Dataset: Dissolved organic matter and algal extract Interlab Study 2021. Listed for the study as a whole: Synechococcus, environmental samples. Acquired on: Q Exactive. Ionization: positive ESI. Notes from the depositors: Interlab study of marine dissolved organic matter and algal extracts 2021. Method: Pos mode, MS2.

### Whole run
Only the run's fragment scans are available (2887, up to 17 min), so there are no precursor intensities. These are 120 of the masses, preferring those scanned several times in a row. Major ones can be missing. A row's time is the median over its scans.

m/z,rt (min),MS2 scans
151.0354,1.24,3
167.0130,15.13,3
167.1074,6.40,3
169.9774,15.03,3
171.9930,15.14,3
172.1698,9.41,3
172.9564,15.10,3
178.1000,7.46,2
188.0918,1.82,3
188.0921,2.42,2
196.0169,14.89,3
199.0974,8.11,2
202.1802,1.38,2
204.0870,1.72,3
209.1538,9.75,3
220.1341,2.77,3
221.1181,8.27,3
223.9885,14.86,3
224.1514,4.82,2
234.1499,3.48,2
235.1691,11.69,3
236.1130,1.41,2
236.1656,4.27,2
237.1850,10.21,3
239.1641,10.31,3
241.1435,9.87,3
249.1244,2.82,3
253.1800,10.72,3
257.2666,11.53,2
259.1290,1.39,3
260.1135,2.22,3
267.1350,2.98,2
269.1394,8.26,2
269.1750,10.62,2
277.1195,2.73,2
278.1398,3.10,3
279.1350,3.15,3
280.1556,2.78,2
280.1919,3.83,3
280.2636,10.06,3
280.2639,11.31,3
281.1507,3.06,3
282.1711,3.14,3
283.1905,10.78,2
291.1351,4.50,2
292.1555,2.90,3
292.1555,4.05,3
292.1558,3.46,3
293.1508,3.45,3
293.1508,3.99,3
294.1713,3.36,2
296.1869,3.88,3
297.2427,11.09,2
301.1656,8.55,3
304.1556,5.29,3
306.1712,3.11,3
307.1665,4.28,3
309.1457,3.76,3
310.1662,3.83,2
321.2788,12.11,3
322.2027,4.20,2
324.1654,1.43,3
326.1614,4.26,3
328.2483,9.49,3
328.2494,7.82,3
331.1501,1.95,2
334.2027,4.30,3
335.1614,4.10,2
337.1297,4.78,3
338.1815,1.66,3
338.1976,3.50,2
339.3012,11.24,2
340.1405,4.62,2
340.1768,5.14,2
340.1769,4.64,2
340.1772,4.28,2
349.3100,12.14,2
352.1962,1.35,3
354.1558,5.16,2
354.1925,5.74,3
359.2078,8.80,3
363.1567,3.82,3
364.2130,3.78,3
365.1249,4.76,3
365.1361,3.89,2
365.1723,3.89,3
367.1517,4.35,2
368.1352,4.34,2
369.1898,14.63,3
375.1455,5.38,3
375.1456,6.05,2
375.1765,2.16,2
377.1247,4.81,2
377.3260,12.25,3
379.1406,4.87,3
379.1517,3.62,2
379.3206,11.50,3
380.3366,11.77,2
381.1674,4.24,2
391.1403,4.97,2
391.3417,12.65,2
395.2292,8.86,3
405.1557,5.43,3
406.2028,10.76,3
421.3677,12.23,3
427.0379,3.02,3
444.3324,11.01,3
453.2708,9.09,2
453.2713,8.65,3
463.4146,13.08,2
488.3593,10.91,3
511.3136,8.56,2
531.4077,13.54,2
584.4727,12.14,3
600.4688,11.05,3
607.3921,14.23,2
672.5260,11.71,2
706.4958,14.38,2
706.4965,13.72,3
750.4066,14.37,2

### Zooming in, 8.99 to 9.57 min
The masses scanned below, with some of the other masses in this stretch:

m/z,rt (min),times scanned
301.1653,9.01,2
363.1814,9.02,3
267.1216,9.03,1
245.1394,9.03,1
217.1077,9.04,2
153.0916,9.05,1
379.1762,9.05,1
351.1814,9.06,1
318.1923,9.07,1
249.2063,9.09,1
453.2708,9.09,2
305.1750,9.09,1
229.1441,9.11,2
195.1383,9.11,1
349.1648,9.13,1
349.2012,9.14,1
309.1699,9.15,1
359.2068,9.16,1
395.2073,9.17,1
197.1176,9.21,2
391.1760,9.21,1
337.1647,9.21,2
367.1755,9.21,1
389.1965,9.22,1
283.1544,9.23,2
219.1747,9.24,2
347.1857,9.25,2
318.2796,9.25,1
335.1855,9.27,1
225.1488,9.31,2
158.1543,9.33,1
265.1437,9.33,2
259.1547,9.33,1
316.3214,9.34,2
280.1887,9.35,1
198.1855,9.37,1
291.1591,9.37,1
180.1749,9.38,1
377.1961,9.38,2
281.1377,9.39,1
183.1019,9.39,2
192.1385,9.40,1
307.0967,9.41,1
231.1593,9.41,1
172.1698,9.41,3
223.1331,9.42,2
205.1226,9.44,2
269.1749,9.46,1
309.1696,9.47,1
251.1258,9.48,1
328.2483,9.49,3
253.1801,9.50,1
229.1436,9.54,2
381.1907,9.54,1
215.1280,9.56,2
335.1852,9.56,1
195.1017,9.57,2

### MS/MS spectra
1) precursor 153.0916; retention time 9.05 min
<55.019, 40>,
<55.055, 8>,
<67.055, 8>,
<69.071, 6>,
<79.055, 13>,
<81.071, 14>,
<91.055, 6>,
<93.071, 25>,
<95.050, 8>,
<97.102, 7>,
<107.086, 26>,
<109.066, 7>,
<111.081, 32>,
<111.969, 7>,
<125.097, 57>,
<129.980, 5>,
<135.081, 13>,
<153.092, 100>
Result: Ion formula C9H13O2+; adduct and structure open. Estimated probability 1.00.
Peak formulas, by exact mass:
55.019: C3H3O+
55.055: C4H7+
67.055: C5H7+
69.071: C5H9+
79.055: C6H7+
81.071: C6H9+
91.055: C7H7+
93.071: C7H9+
95.050: C6H7O+
97.102: C7H13+
107.086: C8H11+
109.066: C7H9O+
111.081: C7H11O+
125.097: C8H13O+
135.081: C9H11O+
153.092: C9H13O2+ (precursor)

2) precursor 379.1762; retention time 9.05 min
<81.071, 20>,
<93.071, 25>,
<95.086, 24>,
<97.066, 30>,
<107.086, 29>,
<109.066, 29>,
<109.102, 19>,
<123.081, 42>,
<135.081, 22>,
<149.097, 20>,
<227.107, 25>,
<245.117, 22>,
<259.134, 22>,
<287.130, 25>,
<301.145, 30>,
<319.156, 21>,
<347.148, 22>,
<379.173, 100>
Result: Ion C20H27O7+, likely [M+H]+ of C20H26O7; structure open. Estimated probability 0.84.
Peak formulas, by exact mass:
81.071: C6H9+
93.071: C7H9+
95.086: C7H11+
97.066: C6H9O+
107.086: C8H11+
109.066: C7H9O+
109.102: C8H13+
135.081: C9H11O+
149.097: C10H13O+
227.107: C15H15O2+
245.117: C15H17O3+
259.134: C16H19O3+
287.130: C17H19O4+
301.145: C18H21O4+
319.156: C18H23O5+
347.148: C19H23O6+
379.173: C20H27O7+ (precursor)

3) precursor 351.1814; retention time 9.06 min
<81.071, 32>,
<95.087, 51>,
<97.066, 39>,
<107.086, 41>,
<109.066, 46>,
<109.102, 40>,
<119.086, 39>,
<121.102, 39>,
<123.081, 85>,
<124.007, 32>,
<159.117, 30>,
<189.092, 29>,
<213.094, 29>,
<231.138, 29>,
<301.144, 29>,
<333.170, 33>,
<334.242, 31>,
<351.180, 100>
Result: Ion formula C19H27O6+; adduct and structure open. Estimated probability 0.99.
Peak formulas, by exact mass:
81.071: C6H9+
95.087: C7H11+
97.066: C6H9O+
107.086: C8H11+
109.066: C7H9O+
109.102: C8H13+
119.086: C9H11+
159.117: C12H15+
189.092: C12H13O2+
231.138: C15H19O2+
301.144: C18H21O4+
333.170: C19H25O5+
351.180: C19H27O6+ (precursor)

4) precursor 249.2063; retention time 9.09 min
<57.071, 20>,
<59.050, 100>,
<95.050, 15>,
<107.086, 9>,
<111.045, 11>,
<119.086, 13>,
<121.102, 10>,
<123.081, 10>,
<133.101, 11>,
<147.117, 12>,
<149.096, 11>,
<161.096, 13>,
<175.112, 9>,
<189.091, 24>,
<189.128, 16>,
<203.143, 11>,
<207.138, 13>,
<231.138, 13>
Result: Ion C13H29O4+, likely [M+H]+ of C13H28O4; structure open. Estimated probability 0.94. Likely class: Organooxygen compounds.
Peak formulas, by exact mass:
57.071: C4H9+
59.050: C3H7O+
95.050: C6H7O+
107.086: C8H11+
119.086: C9H11+
147.117: C11H15+

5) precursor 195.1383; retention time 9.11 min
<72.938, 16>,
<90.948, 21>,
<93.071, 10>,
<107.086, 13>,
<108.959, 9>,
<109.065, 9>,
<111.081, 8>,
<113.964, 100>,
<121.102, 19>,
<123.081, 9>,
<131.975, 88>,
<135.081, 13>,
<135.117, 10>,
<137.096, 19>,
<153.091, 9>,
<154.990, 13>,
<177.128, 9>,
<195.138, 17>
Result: Ion formula C12H19O2+; adduct and structure open. Some main peaks are unassigned, so the spectrum may be mixed.

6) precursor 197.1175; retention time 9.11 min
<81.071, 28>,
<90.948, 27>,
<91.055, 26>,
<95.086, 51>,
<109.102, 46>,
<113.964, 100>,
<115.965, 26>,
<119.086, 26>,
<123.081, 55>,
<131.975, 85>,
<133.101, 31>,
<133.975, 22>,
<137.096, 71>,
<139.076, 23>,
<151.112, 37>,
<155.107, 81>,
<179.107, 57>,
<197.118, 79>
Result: Ion formula C11H17O3+; adduct and structure open. Estimated probability 0.99.
Peak formulas, by exact mass:
81.071: C6H9+
91.055: C7H7+
95.086: C7H11+
109.102: C8H13+
119.086: C9H11+
139.076: C8H11O2+
151.112: C10H15O+
155.107: C9H15O2+
179.107: C11H15O2+
197.118: C11H17O3+ (precursor)

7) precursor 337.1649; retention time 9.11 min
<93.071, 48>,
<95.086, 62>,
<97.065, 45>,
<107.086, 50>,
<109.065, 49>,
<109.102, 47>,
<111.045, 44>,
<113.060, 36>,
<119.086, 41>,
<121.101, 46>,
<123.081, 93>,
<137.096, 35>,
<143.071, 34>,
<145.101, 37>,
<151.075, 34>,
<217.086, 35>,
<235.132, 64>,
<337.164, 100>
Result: Ion formula C18H25O6+; adduct and structure open. Estimated probability 0.97.
Peak formulas, by exact mass:
93.071: C7H9+
95.086: C7H11+
97.065: C6H9O+
107.086: C8H11+
109.065: C7H9O+
109.102: C8H13+
111.045: C6H7O2+
113.060: C6H9O2+
119.086: C9H11+
143.071: C7H11O3+
145.101: C11H13+
151.075: C9H11O2+
217.086: C13H13O3+
235.132: C14H19O3+
337.164: C18H25O6+ (precursor)

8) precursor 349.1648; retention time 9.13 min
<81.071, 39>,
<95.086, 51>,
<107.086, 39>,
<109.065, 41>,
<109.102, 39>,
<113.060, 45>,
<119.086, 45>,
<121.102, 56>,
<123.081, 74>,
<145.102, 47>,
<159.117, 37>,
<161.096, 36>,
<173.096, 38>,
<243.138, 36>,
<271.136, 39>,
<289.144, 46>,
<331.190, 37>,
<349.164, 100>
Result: Best ion formula, uncertain: C19H25O6+. Estimated probability 0.59.
Peak formulas, by exact mass:
81.071: C6H9+
95.086: C7H11+
107.086: C8H11+
109.065: C7H9O+
109.102: C8H13+
113.060: C6H9O2+
119.086: C9H11+
145.102: C11H13+
159.117: C12H15+
161.096: C11H13O+
173.096: C12H13O+
243.138: C16H19O2+
271.136: C17H19O3+
289.144: C17H21O4+
349.164: C19H25O6+ (precursor)

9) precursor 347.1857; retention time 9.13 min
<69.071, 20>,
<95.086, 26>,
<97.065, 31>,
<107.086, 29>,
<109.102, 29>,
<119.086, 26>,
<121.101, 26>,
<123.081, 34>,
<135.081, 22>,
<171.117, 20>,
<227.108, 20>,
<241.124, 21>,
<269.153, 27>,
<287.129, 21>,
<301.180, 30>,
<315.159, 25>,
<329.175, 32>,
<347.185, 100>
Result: Ion formula C20H27O5+; adduct and structure open. Estimated probability 0.98.
Peak formulas, by exact mass:
69.071: C5H9+
95.086: C7H11+
97.065: C6H9O+
107.086: C8H11+
109.102: C8H13+
119.086: C9H11+
135.081: C9H11O+
171.117: C13H15+
227.108: C15H15O2+
241.124: C16H17O2+
269.153: C18H21O2+
287.129: C17H19O4+
301.180: C19H25O3+
315.159: C19H23O4+
329.175: C20H25O4+
347.185: C20H27O5+ (precursor)

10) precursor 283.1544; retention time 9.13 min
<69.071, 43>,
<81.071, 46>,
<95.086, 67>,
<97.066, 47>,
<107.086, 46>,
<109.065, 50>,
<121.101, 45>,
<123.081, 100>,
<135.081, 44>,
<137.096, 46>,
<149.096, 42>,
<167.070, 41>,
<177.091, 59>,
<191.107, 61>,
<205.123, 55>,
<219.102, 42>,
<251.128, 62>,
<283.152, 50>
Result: Ion C15H23O5+, likely [M+H]+ of C15H22O5; structure open. Estimated probability 0.84.
Chance of each structure for C15H22O5 [M+H]+:
artemisinin, CC1CCC2C(C)C(=O)OC3OC4(C)CCC1C32OO4 (29%)
COC12OOC(C)(C)C=C1C(=O)C(C)(C)C(=O)C2(C)C (8%)
other (63%)
Peak formulas, by exact mass:
69.071: C5H9+
81.071: C6H9+
95.086: C7H11+
97.066: C6H9O+
107.086: C8H11+
109.065: C7H9O+
135.081: C9H11O+
149.096: C10H13O+
167.070: C9H11O3+
177.091: C11H13O2+
191.107: C12H15O2+
205.123: C13H17O2+
219.102: C13H15O3+
251.128: C14H19O4+

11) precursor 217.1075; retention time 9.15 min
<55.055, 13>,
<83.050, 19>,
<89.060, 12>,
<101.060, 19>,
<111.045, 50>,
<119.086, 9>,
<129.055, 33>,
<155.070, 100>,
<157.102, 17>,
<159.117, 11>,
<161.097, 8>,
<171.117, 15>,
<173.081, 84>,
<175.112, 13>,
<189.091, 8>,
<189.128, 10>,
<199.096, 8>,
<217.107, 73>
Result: Tentatively Lactone G (AA-DEG), O=C1CCCCC(=O)OCCOCCO1 (C10H16O5, [M+H]+). Estimated probability 0.54.
Chance of each structure for C10H16O5 [M+H]+:
Lactone G (AA-DEG), O=C1CCCCC(=O)OCCOCCO1 (54%)
other (46%)
Peak formulas, by exact mass:
55.055: C4H7+
83.050: C5H7O+
89.060: C4H9O2+
101.060: C5H9O2+
111.045: C6H7O2+
119.086: C9H11+
129.055: C6H9O3+
155.070: C8H11O3+
173.081: C8H13O4+
199.096: C10H15O4+
217.107: C10H17O5+ (precursor)

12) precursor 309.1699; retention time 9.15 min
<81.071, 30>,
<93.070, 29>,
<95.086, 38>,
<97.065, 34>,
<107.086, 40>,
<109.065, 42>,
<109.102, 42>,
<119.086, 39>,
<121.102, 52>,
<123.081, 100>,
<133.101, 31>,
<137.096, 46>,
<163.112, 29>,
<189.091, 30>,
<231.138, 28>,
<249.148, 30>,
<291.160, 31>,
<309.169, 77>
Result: Ion formula C17H25O5+; adduct and structure open. Estimated probability 1.00.
Peak formulas, by exact mass:
81.071: C6H9+
93.070: C7H9+
95.086: C7H11+
97.065: C6H9O+
107.086: C8H11+
109.065: C7H9O+
109.102: C8H13+
119.086: C9H11+
163.112: C11H15O+
189.091: C12H13O2+
231.138: C15H19O2+
249.148: C15H21O3+
291.160: C17H23O4+
309.169: C17H25O5+ (precursor)

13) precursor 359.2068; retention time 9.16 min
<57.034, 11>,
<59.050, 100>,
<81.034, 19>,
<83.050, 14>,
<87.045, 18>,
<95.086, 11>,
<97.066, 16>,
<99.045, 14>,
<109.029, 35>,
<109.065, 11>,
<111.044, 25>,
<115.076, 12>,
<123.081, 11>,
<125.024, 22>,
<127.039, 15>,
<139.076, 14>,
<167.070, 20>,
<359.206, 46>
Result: Ion C18H31O7+, likely [M+H]+ of C18H30O7; structure open. Estimated probability 0.77.
Peak formulas, by exact mass:
57.034: C3H5O+
59.050: C3H7O+
81.034: C5H5O+
83.050: C5H7O+
87.045: C4H7O2+
95.086: C7H11+
97.066: C6H9O+
99.045: C5H7O2+
109.029: C6H5O2+
109.065: C7H9O+
111.044: C6H7O2+
115.076: C6H11O2+
125.024: C6H5O3+
127.039: C6H7O3+
139.076: C8H11O2+
167.070: C9H11O3+
359.206: C18H31O7+ (precursor)

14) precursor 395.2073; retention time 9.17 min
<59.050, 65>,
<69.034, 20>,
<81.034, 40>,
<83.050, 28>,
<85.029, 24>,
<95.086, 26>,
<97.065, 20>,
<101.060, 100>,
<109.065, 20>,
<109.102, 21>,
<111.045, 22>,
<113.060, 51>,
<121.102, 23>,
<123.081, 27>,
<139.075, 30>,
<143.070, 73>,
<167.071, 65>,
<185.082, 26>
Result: Low-mass fragments fit 59.050 C3H7O+. Formula candidates: C21H31O7+, score 0.39. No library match.

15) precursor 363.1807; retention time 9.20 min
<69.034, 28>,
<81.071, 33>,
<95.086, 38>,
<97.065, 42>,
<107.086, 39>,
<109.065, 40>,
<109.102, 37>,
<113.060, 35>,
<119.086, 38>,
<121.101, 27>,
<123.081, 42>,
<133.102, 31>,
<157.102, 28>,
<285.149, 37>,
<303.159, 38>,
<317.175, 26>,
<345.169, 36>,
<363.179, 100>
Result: Best ion formula, uncertain: C20H27O6+. Estimated probability 0.80.
Peak formulas, by exact mass:
69.034: C4H5O+
81.071: C6H9+
95.086: C7H11+
97.065: C6H9O+
107.086: C8H11+
109.065: C7H9O+
109.102: C8H13+
113.060: C6H9O2+
119.086: C9H11+
157.102: C12H13+
285.149: C18H21O3+
303.159: C18H23O4+
317.175: C19H25O4+
345.169: C20H25O5+
363.179: C20H27O6+ (precursor)

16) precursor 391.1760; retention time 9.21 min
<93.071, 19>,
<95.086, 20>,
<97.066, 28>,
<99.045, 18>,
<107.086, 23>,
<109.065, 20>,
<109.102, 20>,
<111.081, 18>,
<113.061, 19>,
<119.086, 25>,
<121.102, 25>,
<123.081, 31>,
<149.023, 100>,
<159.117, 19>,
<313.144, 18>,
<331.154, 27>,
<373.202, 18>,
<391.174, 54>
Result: Ion C21H27O7+, likely [M+H]+ of C21H26O7; structure open. This scan alone may not settle the call. Estimated probability 0.83.
Chance of each structure for C21H26O7 [M+H]+:
Salvinorin B, COC(=O)C1CC(O)C(=O)C2C1(C)CCC1C(=O)OC(c3ccoc3)CC12C (35%)
C=C1CC23CC1(O)CCC2C12C=COC(O1)C(C)(C(=O)OC)C2C3C(=O)OC (14%)
COC1(C2=CC(=O)OC2O)CC2(C)C(C)CC3OC(=O)C4=CCCC2(O1)C43C (3%)
other (48%)
Peak formulas, by exact mass:
93.071: C7H9+
95.086: C7H11+
97.066: C6H9O+
99.045: C5H7O2+
107.086: C8H11+
109.065: C7H9O+
109.102: C8H13+
111.081: C7H11O+
113.061: C6H9O2+
119.086: C9H11+
149.023: C8H5O3+
159.117: C12H15+
313.144: C19H21O4+
331.154: C19H23O5+
391.174: C21H27O7+ (precursor)

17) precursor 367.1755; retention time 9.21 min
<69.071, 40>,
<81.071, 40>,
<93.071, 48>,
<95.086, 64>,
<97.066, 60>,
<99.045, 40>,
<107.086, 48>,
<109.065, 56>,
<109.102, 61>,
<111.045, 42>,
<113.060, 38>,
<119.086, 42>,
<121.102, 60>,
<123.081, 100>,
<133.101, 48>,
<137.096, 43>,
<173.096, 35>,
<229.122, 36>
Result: Formula candidates: C19H27O7+, score 0.77. If right, neutral C19H26O7, [M+H]+. Under C19H27O7+: fragments: 229.122 C15H17O2+, 173.096 C12H13O+, 119.086 C9H11+, 113.060 C6H9O2+, 111.045 C6H7O2+, 109.102 C8H13+, 109.065 C7H9O+, 107.086 C8H11+, 99.045 C5H7O2+, 97.066 C6H9O+, 95.086 C7H11+, 93.071 C7H9+, 81.071 C6H9+, 69.071 C5H9+. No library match.

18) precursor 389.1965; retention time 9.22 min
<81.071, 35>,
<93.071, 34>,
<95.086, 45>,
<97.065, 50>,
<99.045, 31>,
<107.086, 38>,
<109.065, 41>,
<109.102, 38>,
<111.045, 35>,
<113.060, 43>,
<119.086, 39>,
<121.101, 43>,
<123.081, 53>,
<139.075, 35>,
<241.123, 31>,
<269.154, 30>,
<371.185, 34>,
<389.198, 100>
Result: Best ion formula, uncertain: C22H29O6+. Estimated probability 0.80.
Peak formulas, by exact mass:
81.071: C6H9+
93.071: C7H9+
95.086: C7H11+
97.065: C6H9O+
99.045: C5H7O2+
107.086: C8H11+
109.065: C7H9O+
109.102: C8H13+
111.045: C6H7O2+
113.060: C6H9O2+
119.086: C9H11+
139.075: C8H11O2+
241.123: C16H17O2+
269.154: C18H21O2+
371.185: C22H27O5+
389.198: C22H29O6+ (precursor)

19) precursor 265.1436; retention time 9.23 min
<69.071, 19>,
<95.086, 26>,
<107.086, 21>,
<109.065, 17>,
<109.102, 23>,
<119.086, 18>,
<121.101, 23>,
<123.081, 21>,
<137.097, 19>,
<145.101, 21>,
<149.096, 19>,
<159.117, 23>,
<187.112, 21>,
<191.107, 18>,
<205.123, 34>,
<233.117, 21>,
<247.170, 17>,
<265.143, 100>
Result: Best ion formula, uncertain: C15H21O4+. This scan alone may not settle the call. Estimated probability 0.90.
Peak formulas, by exact mass:
69.071: C5H9+
95.086: C7H11+
107.086: C8H11+
109.065: C7H9O+
109.102: C8H13+
119.086: C9H11+
145.101: C11H13+
149.096: C10H13O+
159.117: C12H15+
187.112: C13H15O+
191.107: C12H15O2+
205.123: C13H17O2+
233.117: C14H17O3+
265.143: C15H21O4+ (precursor)

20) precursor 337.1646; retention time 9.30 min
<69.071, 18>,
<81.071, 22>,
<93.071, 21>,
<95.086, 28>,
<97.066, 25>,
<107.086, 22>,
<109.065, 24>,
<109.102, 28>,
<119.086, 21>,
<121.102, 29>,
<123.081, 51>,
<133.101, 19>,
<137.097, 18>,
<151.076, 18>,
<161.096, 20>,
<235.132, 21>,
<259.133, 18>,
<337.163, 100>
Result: Ion formula C18H25O6+; adduct and structure open. This scan alone may not settle the call. Estimated probability 0.94.
Peak formulas, by exact mass:
69.071: C5H9+
81.071: C6H9+
93.071: C7H9+
95.086: C7H11+
97.066: C6H9O+
107.086: C8H11+
109.065: C7H9O+
109.102: C8H13+
119.086: C9H11+
151.076: C9H11O2+
161.096: C11H13O+
235.132: C14H19O3+
259.133: C16H19O3+
337.163: C18H25O6+ (precursor)

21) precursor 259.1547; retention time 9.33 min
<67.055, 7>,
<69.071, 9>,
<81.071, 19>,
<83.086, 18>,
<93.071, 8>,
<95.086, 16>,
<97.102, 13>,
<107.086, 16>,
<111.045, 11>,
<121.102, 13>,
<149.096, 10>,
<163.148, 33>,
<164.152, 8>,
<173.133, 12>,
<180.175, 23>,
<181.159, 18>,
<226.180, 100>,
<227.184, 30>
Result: Best ion formula, uncertain: C13H23O5+.

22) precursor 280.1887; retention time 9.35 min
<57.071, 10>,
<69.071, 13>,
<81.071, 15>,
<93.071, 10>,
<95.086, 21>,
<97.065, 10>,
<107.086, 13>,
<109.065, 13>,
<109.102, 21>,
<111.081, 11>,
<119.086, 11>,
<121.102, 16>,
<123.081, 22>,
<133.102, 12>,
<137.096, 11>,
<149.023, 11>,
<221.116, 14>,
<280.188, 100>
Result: Best ion formula, uncertain: C16H26NO3+. This ion alone may not settle the call. Estimated probability 0.65.
Peak formulas, by exact mass:
57.071: C4H9+
69.071: C5H9+
81.071: C6H9+
93.071: C7H9+
95.086: C7H11+
97.065: C6H9O+
107.086: C8H11+
109.065: C7H9O+
109.102: C8H13+
111.081: C7H11O+
119.086: C9H11+
149.023: C8H5O3+
221.116: C13H17O3+

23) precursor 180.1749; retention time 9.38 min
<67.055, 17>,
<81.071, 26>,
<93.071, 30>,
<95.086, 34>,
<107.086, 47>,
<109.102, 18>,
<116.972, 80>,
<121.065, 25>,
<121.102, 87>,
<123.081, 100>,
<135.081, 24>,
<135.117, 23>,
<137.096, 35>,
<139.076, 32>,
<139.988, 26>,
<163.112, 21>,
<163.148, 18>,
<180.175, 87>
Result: Ion formula C12H22N+; adduct and structure open. Some main peaks are unassigned, so the spectrum may be mixed.

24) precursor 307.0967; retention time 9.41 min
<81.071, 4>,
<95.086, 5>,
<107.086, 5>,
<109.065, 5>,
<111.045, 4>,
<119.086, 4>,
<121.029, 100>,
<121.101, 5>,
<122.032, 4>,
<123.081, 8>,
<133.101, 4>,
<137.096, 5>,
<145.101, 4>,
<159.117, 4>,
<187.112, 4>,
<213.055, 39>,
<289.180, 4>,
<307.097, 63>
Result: Formula candidates: C19H15O4+, score 0.50; C14H16ClN4O2+, score 0.23. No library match.

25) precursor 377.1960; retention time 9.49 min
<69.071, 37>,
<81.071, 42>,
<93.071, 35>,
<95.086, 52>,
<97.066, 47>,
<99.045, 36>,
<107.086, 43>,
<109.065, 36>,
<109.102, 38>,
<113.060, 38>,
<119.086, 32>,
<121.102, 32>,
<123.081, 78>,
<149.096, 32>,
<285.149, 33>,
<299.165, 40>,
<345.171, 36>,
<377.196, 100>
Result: Ion C21H29O6+, likely [M+H]+ of C21H28O6; structure open. Estimated probability 0.82.
Peak formulas, by exact mass:
69.071: C5H9+
81.071: C6H9+
93.071: C7H9+
95.086: C7H11+
97.066: C6H9O+
99.045: C5H7O2+
107.086: C8H11+
109.065: C7H9O+
109.102: C8H13+
113.060: C6H9O2+
119.086: C9H11+
149.096: C10H13O+
285.149: C18H21O3+
299.165: C19H23O3+
345.171: C20H25O5+
377.196: C21H29O6+ (precursor)

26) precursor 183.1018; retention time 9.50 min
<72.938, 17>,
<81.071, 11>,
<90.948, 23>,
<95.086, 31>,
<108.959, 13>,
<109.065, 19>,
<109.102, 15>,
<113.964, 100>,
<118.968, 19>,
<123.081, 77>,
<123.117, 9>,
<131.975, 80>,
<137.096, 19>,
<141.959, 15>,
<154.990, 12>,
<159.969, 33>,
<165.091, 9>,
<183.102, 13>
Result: Ion C10H15O3+, likely [M+H]+ of C10H14O3; structure open. Some main peaks are unassigned, so the spectrum may be mixed.

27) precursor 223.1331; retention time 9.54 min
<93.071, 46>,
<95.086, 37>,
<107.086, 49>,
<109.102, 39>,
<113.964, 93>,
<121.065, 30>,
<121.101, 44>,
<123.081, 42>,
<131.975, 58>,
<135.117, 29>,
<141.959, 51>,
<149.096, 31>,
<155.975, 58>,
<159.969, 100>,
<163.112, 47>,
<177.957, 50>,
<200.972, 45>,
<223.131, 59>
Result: Ion C13H19O3+, likely [M+H]+ of C13H18O3; structure open. Estimated probability 0.82.
Peak formulas, by exact mass:
93.071: C7H9+
95.086: C7H11+
107.086: C8H11+
109.102: C8H13+
121.065: C8H9O+
135.117: C10H15+
149.096: C10H13O+
163.112: C11H15O+
223.131: C13H19O3+ (precursor)

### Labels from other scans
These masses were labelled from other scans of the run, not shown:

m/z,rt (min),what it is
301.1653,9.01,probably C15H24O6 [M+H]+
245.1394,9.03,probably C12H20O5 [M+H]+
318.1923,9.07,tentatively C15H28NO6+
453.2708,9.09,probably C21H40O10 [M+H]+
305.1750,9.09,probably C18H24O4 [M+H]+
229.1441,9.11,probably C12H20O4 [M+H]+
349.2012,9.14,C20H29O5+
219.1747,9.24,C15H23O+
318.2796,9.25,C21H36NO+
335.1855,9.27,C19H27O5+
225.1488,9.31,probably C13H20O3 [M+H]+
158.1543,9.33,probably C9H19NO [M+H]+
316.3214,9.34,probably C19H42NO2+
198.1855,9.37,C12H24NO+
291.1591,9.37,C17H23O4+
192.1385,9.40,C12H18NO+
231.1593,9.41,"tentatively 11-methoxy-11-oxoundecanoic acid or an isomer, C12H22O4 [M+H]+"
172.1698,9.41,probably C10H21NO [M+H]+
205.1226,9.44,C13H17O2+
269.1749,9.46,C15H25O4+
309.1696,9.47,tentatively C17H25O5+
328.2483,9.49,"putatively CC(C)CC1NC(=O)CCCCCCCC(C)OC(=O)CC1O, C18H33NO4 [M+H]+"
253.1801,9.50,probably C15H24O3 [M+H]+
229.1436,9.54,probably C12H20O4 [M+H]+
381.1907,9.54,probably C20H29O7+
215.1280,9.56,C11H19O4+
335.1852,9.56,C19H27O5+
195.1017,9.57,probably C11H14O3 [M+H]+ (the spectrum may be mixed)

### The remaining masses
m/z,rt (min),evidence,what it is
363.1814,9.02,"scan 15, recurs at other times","tentatively C20H27O6+ (perhaps background, or a peak's tail)"
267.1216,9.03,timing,probably [M+Na]+ of the molecule that gives 245.1394 (C12H20O5)
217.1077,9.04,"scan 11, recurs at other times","tentatively Lactone G (AA-DEG), C10H16O5 [M+H]+, usually a lab contaminant (perhaps background, or a peak's tail)"
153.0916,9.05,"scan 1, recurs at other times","C9H13O2+ (perhaps background, or a peak's tail)"
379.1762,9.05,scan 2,probably C20H26O7 [M+H]+
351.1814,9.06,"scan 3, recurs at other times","C19H27O6+ (perhaps background, or a peak's tail)"
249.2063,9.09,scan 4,probably C13H28O4 [M+H]+
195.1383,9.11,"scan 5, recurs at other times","probably C12H19O2+ (the spectrum may be mixed) (perhaps background, or a peak's tail)"
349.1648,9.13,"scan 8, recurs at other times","tentatively C19H25O6+ (perhaps background, or a peak's tail)"
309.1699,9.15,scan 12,C17H25O5+
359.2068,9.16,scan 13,probably C18H30O7 [M+H]+
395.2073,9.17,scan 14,unassigned
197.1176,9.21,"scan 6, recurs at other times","C11H17O3+ (perhaps background, or a peak's tail)"
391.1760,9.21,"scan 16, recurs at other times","probably C21H26O7 [M+H]+ (perhaps background, or a peak's tail)"
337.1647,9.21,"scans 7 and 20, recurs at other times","C18H25O6+ (perhaps background, or a peak's tail)"
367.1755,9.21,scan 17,unassigned
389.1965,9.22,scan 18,tentatively C22H29O6+
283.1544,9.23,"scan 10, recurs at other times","probably C15H22O5 [M+H]+ (perhaps background, or a peak's tail)"
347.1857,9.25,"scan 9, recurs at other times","C20H27O5+ (perhaps background, or a peak's tail)"
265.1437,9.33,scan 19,tentatively C15H21O4+
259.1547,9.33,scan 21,tentatively C13H23O5+
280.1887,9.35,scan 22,tentatively C16H26NO3+
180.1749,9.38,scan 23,probably C12H22N+ (the spectrum may be mixed)
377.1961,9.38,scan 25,probably C21H28O6 [M+H]+
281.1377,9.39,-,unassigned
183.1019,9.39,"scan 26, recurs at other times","probably C10H14O3 [M+H]+ (the spectrum may be mixed) (perhaps background, or a peak's tail)"
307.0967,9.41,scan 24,unassigned
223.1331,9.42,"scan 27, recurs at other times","probably C13H18O3 [M+H]+ (perhaps background, or a peak's tail)"
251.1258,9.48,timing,probably [M+Na]+ of the molecule that gives 229.1436 (C12H20O4)

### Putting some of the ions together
- At 9.03 min, 2 masses probably come from one molecule, C12H20O5: 245.1394 [M+H]+ and 267.1216 [M+Na]+.
- At 9.54 min, 2 masses probably come from one molecule, C12H20O4: 229.1436 [M+H]+ and 251.1258 [M+Na]+.